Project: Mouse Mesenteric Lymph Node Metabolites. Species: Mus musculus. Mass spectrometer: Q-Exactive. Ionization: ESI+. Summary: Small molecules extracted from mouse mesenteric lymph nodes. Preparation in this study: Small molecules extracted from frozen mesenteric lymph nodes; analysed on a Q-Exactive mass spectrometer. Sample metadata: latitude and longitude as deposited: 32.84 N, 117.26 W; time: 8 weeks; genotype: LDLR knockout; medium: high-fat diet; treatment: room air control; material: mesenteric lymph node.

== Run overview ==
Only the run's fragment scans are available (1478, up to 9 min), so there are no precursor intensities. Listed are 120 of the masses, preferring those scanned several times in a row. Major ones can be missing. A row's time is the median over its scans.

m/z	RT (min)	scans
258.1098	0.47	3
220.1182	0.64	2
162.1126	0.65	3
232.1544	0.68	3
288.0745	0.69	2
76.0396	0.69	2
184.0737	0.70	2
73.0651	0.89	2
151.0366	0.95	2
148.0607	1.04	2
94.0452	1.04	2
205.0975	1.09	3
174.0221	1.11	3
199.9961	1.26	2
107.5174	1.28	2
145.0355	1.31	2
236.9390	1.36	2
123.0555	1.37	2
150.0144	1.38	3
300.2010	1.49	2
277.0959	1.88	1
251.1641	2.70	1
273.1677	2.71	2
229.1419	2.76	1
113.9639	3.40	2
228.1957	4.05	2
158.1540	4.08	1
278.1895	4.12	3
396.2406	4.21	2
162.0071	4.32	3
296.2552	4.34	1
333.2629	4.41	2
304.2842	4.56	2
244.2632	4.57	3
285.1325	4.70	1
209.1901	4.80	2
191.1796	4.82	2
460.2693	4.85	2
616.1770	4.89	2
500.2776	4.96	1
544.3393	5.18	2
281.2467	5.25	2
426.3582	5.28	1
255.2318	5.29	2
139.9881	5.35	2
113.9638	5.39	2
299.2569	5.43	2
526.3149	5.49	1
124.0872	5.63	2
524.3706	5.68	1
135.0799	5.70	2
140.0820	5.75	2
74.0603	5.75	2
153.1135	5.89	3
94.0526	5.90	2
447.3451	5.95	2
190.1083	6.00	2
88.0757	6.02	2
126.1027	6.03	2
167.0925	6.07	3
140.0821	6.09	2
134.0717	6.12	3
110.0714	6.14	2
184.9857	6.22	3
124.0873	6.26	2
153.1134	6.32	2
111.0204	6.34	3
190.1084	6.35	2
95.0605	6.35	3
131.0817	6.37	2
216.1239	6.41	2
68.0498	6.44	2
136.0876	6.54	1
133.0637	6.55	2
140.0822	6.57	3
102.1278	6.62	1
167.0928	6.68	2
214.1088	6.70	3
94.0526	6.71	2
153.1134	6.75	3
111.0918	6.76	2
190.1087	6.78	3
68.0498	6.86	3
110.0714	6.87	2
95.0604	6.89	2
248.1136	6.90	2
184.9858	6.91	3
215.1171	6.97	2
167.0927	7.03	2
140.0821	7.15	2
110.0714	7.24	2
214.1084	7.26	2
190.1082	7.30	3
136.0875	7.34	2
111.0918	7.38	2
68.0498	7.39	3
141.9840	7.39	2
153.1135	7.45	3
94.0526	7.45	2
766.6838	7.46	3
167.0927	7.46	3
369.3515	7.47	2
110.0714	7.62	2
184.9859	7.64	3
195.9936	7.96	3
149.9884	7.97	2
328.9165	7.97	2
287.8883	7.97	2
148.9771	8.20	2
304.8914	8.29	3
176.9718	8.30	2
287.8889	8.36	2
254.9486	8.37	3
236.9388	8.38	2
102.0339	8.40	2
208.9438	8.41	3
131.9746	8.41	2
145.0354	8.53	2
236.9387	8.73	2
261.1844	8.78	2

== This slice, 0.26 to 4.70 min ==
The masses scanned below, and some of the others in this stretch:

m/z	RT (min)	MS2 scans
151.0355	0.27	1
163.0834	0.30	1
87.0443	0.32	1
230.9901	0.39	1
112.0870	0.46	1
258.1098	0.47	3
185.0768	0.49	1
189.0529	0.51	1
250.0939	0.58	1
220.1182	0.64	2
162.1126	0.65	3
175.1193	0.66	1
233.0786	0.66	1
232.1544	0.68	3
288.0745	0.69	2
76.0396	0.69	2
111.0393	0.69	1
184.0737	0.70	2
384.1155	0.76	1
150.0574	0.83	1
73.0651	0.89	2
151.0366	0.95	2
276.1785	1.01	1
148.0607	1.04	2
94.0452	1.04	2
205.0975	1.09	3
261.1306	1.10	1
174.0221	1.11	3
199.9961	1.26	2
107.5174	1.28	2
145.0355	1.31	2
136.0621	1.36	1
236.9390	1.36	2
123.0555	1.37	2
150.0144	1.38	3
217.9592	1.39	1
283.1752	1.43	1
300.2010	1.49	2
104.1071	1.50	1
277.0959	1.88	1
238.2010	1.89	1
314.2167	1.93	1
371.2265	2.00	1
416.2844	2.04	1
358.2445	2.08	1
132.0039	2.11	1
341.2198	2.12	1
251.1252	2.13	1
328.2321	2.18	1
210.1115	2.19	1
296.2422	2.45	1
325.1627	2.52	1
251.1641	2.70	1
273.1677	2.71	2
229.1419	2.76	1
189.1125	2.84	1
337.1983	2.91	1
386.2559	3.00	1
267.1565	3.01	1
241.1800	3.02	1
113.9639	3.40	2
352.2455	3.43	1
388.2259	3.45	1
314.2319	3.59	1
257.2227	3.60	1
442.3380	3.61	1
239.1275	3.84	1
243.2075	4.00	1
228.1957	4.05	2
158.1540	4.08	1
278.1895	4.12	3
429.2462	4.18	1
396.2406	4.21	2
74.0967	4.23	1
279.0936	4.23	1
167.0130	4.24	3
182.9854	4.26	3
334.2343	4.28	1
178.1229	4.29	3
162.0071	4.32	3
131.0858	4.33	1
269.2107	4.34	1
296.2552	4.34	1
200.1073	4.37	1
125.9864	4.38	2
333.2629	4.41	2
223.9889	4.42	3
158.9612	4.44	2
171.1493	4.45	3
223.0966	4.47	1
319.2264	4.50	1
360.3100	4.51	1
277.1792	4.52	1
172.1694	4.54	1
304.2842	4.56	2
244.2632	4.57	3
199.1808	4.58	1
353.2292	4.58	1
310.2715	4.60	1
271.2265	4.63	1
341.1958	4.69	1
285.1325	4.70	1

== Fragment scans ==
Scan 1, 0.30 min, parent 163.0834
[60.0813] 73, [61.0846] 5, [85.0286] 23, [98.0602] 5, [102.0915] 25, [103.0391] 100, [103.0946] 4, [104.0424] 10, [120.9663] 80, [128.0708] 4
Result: By mass alone: 103.0391 C4H7O3+, 60.0813 C3H10N+.

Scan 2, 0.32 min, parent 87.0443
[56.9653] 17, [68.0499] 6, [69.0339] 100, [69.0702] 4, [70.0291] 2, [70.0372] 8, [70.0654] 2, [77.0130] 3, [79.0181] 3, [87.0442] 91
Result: Precursor loses H2O to 69.0339. Formula candidates: C4H7O2+, score 0.75. Top candidate: [M+H]+ of C4H6O2.

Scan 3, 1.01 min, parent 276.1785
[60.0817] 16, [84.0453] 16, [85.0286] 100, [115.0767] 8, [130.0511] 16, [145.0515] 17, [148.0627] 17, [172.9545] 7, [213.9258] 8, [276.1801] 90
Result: Probably CAR 6:0;O, C13H25NO5, as [M+H]+.
Fragment ions:
  276.1801 = precursor
  130.0511 = C5H8NO3+ (C8H18O2 lost)
  115.0767 = C6H11O2+ (C7H15NO3 lost)
  85.0286 = C4H5O2+ (C9H21NO3 lost)
  84.0453 = C4H6NO+ (C9H20O4 lost)
  60.0817 = C3H10N+

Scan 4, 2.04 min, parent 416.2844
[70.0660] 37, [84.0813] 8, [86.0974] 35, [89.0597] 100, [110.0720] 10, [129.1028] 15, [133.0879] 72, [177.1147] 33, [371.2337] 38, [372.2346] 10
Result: Ion formula probably C18H42NO9+. Likely class: Organooxygen compounds. A better scan would help confirm this.
Fragment ions:
  89.0597 = C4H9O2+

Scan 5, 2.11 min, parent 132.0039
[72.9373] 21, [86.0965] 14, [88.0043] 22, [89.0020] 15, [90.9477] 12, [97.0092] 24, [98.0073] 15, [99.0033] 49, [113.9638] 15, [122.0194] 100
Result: Not annotated.

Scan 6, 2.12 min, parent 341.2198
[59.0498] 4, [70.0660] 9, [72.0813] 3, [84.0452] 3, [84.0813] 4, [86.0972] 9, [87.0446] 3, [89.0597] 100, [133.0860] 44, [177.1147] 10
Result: C15H33O8+; most likely C15H32O8 as [M+H]+. No structure assigned. A better scan would help confirm this.
Structure candidates for C15H32O8 [M+H]+, most likely first:
  0.19 CC(O)COCCOCCOCCOCCOCCOCCO
  0.15 COCCOCCOCCOCCOCCOCCOCCO
  0.07 OCCCOCCOCCOCCOCCOCCOCCO
  0.06 CC(CO)OCCOCCOCCOCCOCCOCCO (in silico)
  0.53 other
Fragment ions:
  133.0860 = C6H13O3+
  89.0597 = C4H9O2+
  59.0498 = C3H7O+

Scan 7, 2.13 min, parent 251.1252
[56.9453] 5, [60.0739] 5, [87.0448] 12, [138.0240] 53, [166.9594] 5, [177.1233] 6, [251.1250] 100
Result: C12H20NaO4+; most likely C12H20O4 as [M+Na]+. No structure assigned.

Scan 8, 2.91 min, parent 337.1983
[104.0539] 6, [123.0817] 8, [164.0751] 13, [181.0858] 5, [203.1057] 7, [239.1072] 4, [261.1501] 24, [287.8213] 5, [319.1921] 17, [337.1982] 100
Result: Ion formula probably C17H30NaO5+. This ion alone may not settle the call.

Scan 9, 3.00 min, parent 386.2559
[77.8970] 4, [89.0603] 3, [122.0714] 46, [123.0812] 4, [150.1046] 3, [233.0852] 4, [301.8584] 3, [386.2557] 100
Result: [M+H]+ of C21H31N5O2; best candidate, uncertain: buspirone, O=C1CC2(CCCC2)CC(=O)N1CCCCN1CCN(c2ncccn2)CC1. Likely class: Diazinanes.
Structure candidates for C21H31N5O2 [M+H]+, most likely first:
  0.62 buspirone, O=C1CC2(CCCC2)CC(=O)N1CCCCN1CCN(c2ncccn2)CC1
  0.38 other
Fragment ions:
  386.2557 = precursor
  123.0812 = C8H11O+
  122.0714 = C6H8N3+

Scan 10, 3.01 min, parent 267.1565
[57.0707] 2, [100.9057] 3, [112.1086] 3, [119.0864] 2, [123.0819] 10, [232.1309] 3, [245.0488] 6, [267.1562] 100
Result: By mass alone: 57.0707 C4H9+.

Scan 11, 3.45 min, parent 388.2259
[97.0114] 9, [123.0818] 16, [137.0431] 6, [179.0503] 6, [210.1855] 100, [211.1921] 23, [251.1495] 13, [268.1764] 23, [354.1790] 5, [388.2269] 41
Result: By mass alone: 123.0818 C8H11O+. Formula candidates: C18H34N3O4S+, score 0.11.

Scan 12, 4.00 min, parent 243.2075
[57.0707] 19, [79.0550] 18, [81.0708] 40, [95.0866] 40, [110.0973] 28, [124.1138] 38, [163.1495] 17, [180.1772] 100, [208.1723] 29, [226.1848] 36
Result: C13H27N2O2+; most likely C13H23NO2 as [M+NH4]+. No structure assigned.
Structure candidates for C13H23NO2 [M+NH4]+, most likely first:
  0.32 12-cyanododecanoic acid, N#CCCCCCCCCCCCC(=O)O
  0.68 other
Fragment ions:
  163.1495 = C12H19+
  110.0973 = C7H12N+ (C6H15NO2 lost)
  95.0866 = C7H11+ (C6H16N2O2 lost)
  81.0708 = C6H9+ (C7H18N2O2 lost)
  79.0550 = C6H7+
  57.0707 = C4H9+ (C9H18N2O2 lost)

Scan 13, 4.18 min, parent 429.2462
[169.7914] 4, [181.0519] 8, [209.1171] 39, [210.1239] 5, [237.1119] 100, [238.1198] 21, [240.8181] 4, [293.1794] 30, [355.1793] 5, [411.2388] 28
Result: C22H37O8+; most likely C22H36O8 as [M+H]+. No structure assigned.
Fragment ions:
  411.2388 = C22H35O7+ (H2O lost)
  237.1119 = C13H17O4+ (C9H20O4 lost)
  209.1171 = C12H17O3+

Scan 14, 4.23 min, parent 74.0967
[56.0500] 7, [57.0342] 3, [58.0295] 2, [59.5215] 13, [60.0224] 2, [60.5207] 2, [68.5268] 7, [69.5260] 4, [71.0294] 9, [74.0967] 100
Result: Ion formula probably C4H12N+.

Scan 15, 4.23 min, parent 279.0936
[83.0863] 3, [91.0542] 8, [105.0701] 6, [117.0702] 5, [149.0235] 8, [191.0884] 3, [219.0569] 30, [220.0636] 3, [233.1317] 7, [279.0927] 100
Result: Ion formula probably C18H16OP+.

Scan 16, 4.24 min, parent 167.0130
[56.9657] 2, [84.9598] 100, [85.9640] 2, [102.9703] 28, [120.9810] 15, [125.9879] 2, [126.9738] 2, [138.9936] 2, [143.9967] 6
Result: Reads as inorganic or metal-containing ion.

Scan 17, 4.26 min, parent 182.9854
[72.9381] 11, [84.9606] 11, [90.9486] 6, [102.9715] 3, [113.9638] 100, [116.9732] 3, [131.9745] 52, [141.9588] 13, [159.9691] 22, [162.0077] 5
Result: Reads as inorganic or metal-containing ion.

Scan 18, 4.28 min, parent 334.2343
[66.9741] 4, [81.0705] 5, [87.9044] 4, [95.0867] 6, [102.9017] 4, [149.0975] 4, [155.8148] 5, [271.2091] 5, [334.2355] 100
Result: Ion formula probably C18H33NNaO3+. This ion alone may not settle the call.

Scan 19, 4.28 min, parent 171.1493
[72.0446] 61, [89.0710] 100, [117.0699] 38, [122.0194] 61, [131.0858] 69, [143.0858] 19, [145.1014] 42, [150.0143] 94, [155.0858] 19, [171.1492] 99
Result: By mass alone: 89.0710 C3H9N2O+, 72.0446 C3H6NO+.

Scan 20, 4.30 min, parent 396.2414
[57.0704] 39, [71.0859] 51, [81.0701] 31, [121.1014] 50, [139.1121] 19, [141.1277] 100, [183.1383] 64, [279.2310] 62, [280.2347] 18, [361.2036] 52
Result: C18H38NO6S+; most likely C18H34O6S as [M+NH4]+. No structure assigned. A better scan would help confirm this.
Fragment ions:
  361.2036 = C18H33O5S+ (H2O + NH3 lost)
  183.1383 = C11H19O2+
  141.1277 = C9H17O+
  139.1121 = C9H15O+
  121.1014 = C9H13+
  81.0701 = C6H9+
  71.0859 = C5H11+
  57.0704 = C4H9+

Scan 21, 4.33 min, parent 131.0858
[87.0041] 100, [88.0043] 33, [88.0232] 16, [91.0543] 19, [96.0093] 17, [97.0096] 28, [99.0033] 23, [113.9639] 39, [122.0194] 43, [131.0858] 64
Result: Ion formula probably C10H11+. Much of the strong signal is not assigned to this ion.

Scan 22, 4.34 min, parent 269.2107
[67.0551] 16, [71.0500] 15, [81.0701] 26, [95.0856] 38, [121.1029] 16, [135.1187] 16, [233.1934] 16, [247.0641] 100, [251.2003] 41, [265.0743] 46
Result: Ion formula probably C16H29O3+.

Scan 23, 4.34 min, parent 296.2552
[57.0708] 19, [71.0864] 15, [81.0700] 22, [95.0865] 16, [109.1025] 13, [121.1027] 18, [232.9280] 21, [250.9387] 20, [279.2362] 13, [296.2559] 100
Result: Reads as inorganic or metal-containing ion. A better scan would help confirm this.

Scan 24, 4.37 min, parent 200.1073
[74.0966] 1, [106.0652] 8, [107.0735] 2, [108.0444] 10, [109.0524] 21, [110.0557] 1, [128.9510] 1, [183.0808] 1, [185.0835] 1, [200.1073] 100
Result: C13H14NO+; most likely C13H13NO as [M+H]+. No structure assigned. Likely class: Benzene and substituted derivatives.
Structure candidates for C13H13NO [M+H]+, most likely first:
  0.16 p-(p-Toluidino)phenol, Cc1ccc(Nc2ccc(O)cc2)cc1
  0.03 4-(2-methylanilino)phenol, Cc1ccccc1Nc1ccc(O)cc1
  0.81 other
Fragment ions:
  200.1073 = precursor
  108.0444 = C6H6NO+ (C7H8 lost)
  106.0652 = C7H8N+ (C6H6O lost)

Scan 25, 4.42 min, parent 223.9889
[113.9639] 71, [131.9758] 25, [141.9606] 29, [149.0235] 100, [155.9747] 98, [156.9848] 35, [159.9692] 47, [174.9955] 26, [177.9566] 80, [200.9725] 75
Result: Reads as inorganic or metal-containing ion.

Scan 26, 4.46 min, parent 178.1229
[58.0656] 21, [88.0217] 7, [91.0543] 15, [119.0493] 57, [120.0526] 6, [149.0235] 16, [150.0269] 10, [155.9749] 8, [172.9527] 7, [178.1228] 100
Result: C11H16NO+; most likely C11H16NO as [M]+. No structure assigned. A better scan would help confirm this.
Structure candidates for C11H16NO [M]+, most likely first:
  0.29 (2-formylphenyl)methyl-trimethylazanium, C[N+](C)(C)Cc1ccccc1C=O
  0.23 (3-formylphenyl)methyl-trimethylazanium, C[N+](C)(C)Cc1cccc(C=O)c1
  0.08 trimethyl(phenacyl)azanium, C[N+](C)(C)CC(=O)c1ccccc1
  0.40 other
Fragment ions:
  178.1228 = precursor
  119.0493 = C8H7O+ (C3H9N lost)
  91.0543 = C7H7+ (C4H9NO lost)
  58.0656 = C3H8N+ (C8H8O lost)

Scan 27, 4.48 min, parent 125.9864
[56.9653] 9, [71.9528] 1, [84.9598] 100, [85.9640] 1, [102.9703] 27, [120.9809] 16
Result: Probably not a sample metabolite as such: calcium adduct ion, CaC3H4NO2+.

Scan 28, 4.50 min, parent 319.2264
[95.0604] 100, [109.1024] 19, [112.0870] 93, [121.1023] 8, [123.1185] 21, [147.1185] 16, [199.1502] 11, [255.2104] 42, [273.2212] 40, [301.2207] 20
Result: The ion is C20H31O3+.

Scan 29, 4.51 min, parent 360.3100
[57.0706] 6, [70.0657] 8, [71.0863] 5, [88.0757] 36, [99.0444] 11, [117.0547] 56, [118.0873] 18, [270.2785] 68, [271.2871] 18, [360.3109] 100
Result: Formula candidates: C20H42NO4+, score 0.85. Under C20H42NO4+: assigned ions: 270.2785 C17H36NO+, 117.0547 C5H9O3+, 99.0444 C5H7O2+, 71.0863 C5H11+, 57.0706 C4H9+.

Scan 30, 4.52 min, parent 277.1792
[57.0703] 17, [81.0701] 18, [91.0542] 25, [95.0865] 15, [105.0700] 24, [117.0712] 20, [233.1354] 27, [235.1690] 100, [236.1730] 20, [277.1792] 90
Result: C17H25O3+; most likely C17H24O3 as [M+H]+. No structure assigned.
Structure candidates for C17H24O3 [M+H]+, most likely first:
  0.17 (2,6-ditert-butyl-4-formylphenyl) acetate, CC(=O)Oc1c(C(C)(C)C)cc(C=O)cc1C(C)(C)C
  0.03 (2,4-ditert-butyl-6-formylphenyl) acetate, CC(=O)Oc1c(C=O)cc(C(C)(C)C)cc1C(C)(C)C
  0.80 other
Fragment ions:
  277.1792 = precursor
  235.1690 = C15H23O2+ (C2H2O lost)
  117.0712 = C9H9+ (C8H16O3 lost)
  105.0700 = C8H9+ (C9H16O3 lost)
  95.0865 = C7H11+ (C10H14O3 lost)
  91.0542 = C7H7+ (C10H18O3 lost)
  81.0701 = C6H9+ (C11H16O3 lost)
  57.0703 = C4H9+

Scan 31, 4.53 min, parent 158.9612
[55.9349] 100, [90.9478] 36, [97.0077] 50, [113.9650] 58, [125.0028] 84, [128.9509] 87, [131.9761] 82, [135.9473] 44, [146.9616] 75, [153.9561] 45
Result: Reads as inorganic or metal-containing ion.

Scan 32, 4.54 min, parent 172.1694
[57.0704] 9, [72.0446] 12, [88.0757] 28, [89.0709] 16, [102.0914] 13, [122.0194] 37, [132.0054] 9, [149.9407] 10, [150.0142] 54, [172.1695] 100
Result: The ion is C10H22NO+.

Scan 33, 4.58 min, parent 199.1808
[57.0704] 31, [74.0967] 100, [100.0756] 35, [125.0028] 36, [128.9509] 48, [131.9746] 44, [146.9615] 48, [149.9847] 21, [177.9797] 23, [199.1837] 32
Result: C11H23N2O+; most likely C11H22N2O as [M+H]+. No structure assigned. Much of the strong signal is not assigned to this ion.

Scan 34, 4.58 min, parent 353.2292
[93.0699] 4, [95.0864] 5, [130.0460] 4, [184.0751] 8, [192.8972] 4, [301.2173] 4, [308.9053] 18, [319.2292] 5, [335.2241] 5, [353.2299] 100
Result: By mass alone: 95.0864 C7H11+, 93.0699 C7H9+.

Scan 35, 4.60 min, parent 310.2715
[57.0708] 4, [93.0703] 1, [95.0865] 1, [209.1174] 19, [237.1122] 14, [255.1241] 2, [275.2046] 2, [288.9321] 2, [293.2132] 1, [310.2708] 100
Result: Ion formula probably C17H37NNaO2+. This ion alone may not settle the call.

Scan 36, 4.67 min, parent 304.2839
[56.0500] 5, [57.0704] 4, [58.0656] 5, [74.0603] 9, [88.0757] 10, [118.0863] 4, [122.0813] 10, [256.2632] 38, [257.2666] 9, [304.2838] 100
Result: Tentatively N,N-bis(2-hydroxyethyl)tridecan-1-amine oxide, CCCCCCCCCCCCC[N+]([O-])(CCO)CCO or a related isomer (C17H37NO3, [M+H]+). Likely class: Organonitrogen compounds.
Fragment ions:
  304.2838 = precursor
  256.2632 = C16H34NO+ (CH4O2 lost)
  122.0813 = C4H12NO3+ (C13H26 lost)
  118.0863 = C5H12NO2+ (C12H26O lost)
  88.0757 = C4H10NO+
  74.0603 = C3H8NO+
  58.0656 = C3H8N+
  57.0704 = C4H9+
  56.0500 = C3H6N+

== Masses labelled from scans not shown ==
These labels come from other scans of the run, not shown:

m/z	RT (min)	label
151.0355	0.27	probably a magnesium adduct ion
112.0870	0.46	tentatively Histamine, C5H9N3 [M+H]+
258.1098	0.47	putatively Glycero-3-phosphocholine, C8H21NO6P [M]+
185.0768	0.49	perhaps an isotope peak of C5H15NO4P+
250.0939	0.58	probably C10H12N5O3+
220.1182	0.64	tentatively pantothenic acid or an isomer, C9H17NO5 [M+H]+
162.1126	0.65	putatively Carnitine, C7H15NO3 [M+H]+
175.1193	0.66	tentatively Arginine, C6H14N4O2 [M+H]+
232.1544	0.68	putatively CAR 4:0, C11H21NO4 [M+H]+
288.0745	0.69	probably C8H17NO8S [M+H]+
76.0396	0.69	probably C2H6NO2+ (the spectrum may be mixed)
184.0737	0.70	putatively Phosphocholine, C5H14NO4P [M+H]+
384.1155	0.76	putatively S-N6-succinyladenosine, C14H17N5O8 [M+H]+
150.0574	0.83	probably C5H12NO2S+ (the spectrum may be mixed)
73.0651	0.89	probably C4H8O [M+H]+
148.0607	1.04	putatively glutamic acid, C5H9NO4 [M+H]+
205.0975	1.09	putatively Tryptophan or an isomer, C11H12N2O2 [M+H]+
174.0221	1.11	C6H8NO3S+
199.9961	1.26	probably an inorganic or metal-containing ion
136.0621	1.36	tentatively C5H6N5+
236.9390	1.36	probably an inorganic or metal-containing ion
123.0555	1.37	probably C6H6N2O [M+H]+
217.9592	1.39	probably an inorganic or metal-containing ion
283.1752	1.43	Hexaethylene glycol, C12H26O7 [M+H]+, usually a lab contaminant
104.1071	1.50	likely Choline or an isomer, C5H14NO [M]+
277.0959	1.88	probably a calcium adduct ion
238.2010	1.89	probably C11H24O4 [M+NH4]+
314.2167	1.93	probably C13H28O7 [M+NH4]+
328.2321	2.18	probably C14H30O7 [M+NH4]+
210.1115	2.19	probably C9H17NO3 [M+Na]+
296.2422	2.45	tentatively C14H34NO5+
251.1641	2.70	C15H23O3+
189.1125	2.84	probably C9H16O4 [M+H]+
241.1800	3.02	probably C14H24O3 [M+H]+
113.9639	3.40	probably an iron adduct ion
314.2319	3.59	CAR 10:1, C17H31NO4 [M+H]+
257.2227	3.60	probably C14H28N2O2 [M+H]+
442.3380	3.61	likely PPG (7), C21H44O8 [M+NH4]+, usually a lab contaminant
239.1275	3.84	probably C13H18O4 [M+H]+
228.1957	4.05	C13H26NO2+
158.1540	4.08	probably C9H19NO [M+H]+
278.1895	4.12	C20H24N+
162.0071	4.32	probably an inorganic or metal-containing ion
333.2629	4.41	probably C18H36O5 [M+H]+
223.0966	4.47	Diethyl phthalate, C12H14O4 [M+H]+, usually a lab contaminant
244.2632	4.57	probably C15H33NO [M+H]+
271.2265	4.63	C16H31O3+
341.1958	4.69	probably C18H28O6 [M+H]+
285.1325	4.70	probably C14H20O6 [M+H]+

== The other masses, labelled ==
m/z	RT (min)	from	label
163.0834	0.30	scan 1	unassigned
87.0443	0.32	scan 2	unassigned
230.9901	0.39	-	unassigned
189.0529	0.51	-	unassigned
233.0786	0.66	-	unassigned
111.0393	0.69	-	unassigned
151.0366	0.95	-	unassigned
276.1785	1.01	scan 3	likely CAR 6:0;O, C13H25NO5 [M+H]+
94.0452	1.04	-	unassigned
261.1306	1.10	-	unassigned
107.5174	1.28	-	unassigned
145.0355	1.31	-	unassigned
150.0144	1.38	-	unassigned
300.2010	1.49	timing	probably [M+NH4]+ of the molecule that gives 283.1752 (Hexaethylene glycol), usually a lab contaminant
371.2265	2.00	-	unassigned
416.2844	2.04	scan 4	tentatively C18H42NO9+
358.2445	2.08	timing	probably [M+NH4]+ of the molecule that gives 341.2198 (C15H32O8)
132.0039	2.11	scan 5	unassigned
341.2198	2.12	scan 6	probably C15H32O8 [M+H]+
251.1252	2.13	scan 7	probably C12H20O4 [M+Na]+
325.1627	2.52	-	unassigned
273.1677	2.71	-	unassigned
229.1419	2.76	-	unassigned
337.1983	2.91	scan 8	tentatively C17H30NaO5+
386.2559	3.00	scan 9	tentatively buspirone, C21H31N5O2 [M+H]+
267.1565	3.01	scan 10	unassigned
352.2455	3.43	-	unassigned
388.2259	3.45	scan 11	unassigned
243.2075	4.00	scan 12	probably C13H23NO2 [M+NH4]+
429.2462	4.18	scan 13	probably C22H36O8 [M+H]+
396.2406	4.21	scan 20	probably C18H34O6S [M+NH4]+
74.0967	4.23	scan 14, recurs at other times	tentatively C4H12N+ (perhaps background, or a peak's tail)
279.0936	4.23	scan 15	tentatively C18H16OP+
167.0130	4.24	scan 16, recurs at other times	probably an inorganic or metal-containing ion (perhaps background, or a peak's tail)
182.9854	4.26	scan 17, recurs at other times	probably an inorganic or metal-containing ion (perhaps background, or a peak's tail)
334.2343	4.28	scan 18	tentatively C18H33NNaO3+
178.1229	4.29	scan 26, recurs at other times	probably C11H16NO [M]+ (perhaps background, or a peak's tail)
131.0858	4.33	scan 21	tentatively C10H11+ (the spectrum may be mixed)
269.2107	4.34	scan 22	tentatively C16H29O3+
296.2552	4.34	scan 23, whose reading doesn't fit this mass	unassigned
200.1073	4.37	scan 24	probably C13H13NO [M+H]+
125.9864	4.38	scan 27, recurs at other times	probably a calcium adduct ion (perhaps background, or a peak's tail)
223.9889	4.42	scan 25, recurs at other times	probably an inorganic or metal-containing ion (perhaps background, or a peak's tail)
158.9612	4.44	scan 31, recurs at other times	probably an inorganic or metal-containing ion (perhaps background, or a peak's tail)
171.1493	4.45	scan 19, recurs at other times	unassigned (perhaps background, or a peak's tail)
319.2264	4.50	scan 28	probably C20H31O3+
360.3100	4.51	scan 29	unassigned
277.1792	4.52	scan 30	probably C17H24O3 [M+H]+
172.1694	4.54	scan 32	probably C10H22NO+
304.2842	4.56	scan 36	tentatively N,N-bis(2-hydroxyethyl)tridecan-1-amine oxide or an isomer, C17H37NO3 [M+H]+, usually a lab contaminant
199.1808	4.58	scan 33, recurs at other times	probably C11H22N2O [M+H]+ (the spectrum may be mixed) (perhaps background, or a peak's tail)
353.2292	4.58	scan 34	unassigned
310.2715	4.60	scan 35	tentatively C17H37NNaO2+

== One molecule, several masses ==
- At 1.43 min, 2 masses probably come from one molecule, Hexaethylene glycol (C12H26O7), usually a lab contaminant: 283.1752 [M+H]+ and 300.2010 [M+NH4]+.
- At 2.12 min, 2 masses probably come from one molecule, C15H32O8: 341.2198 [M+H]+ and 358.2445 [M+NH4]+.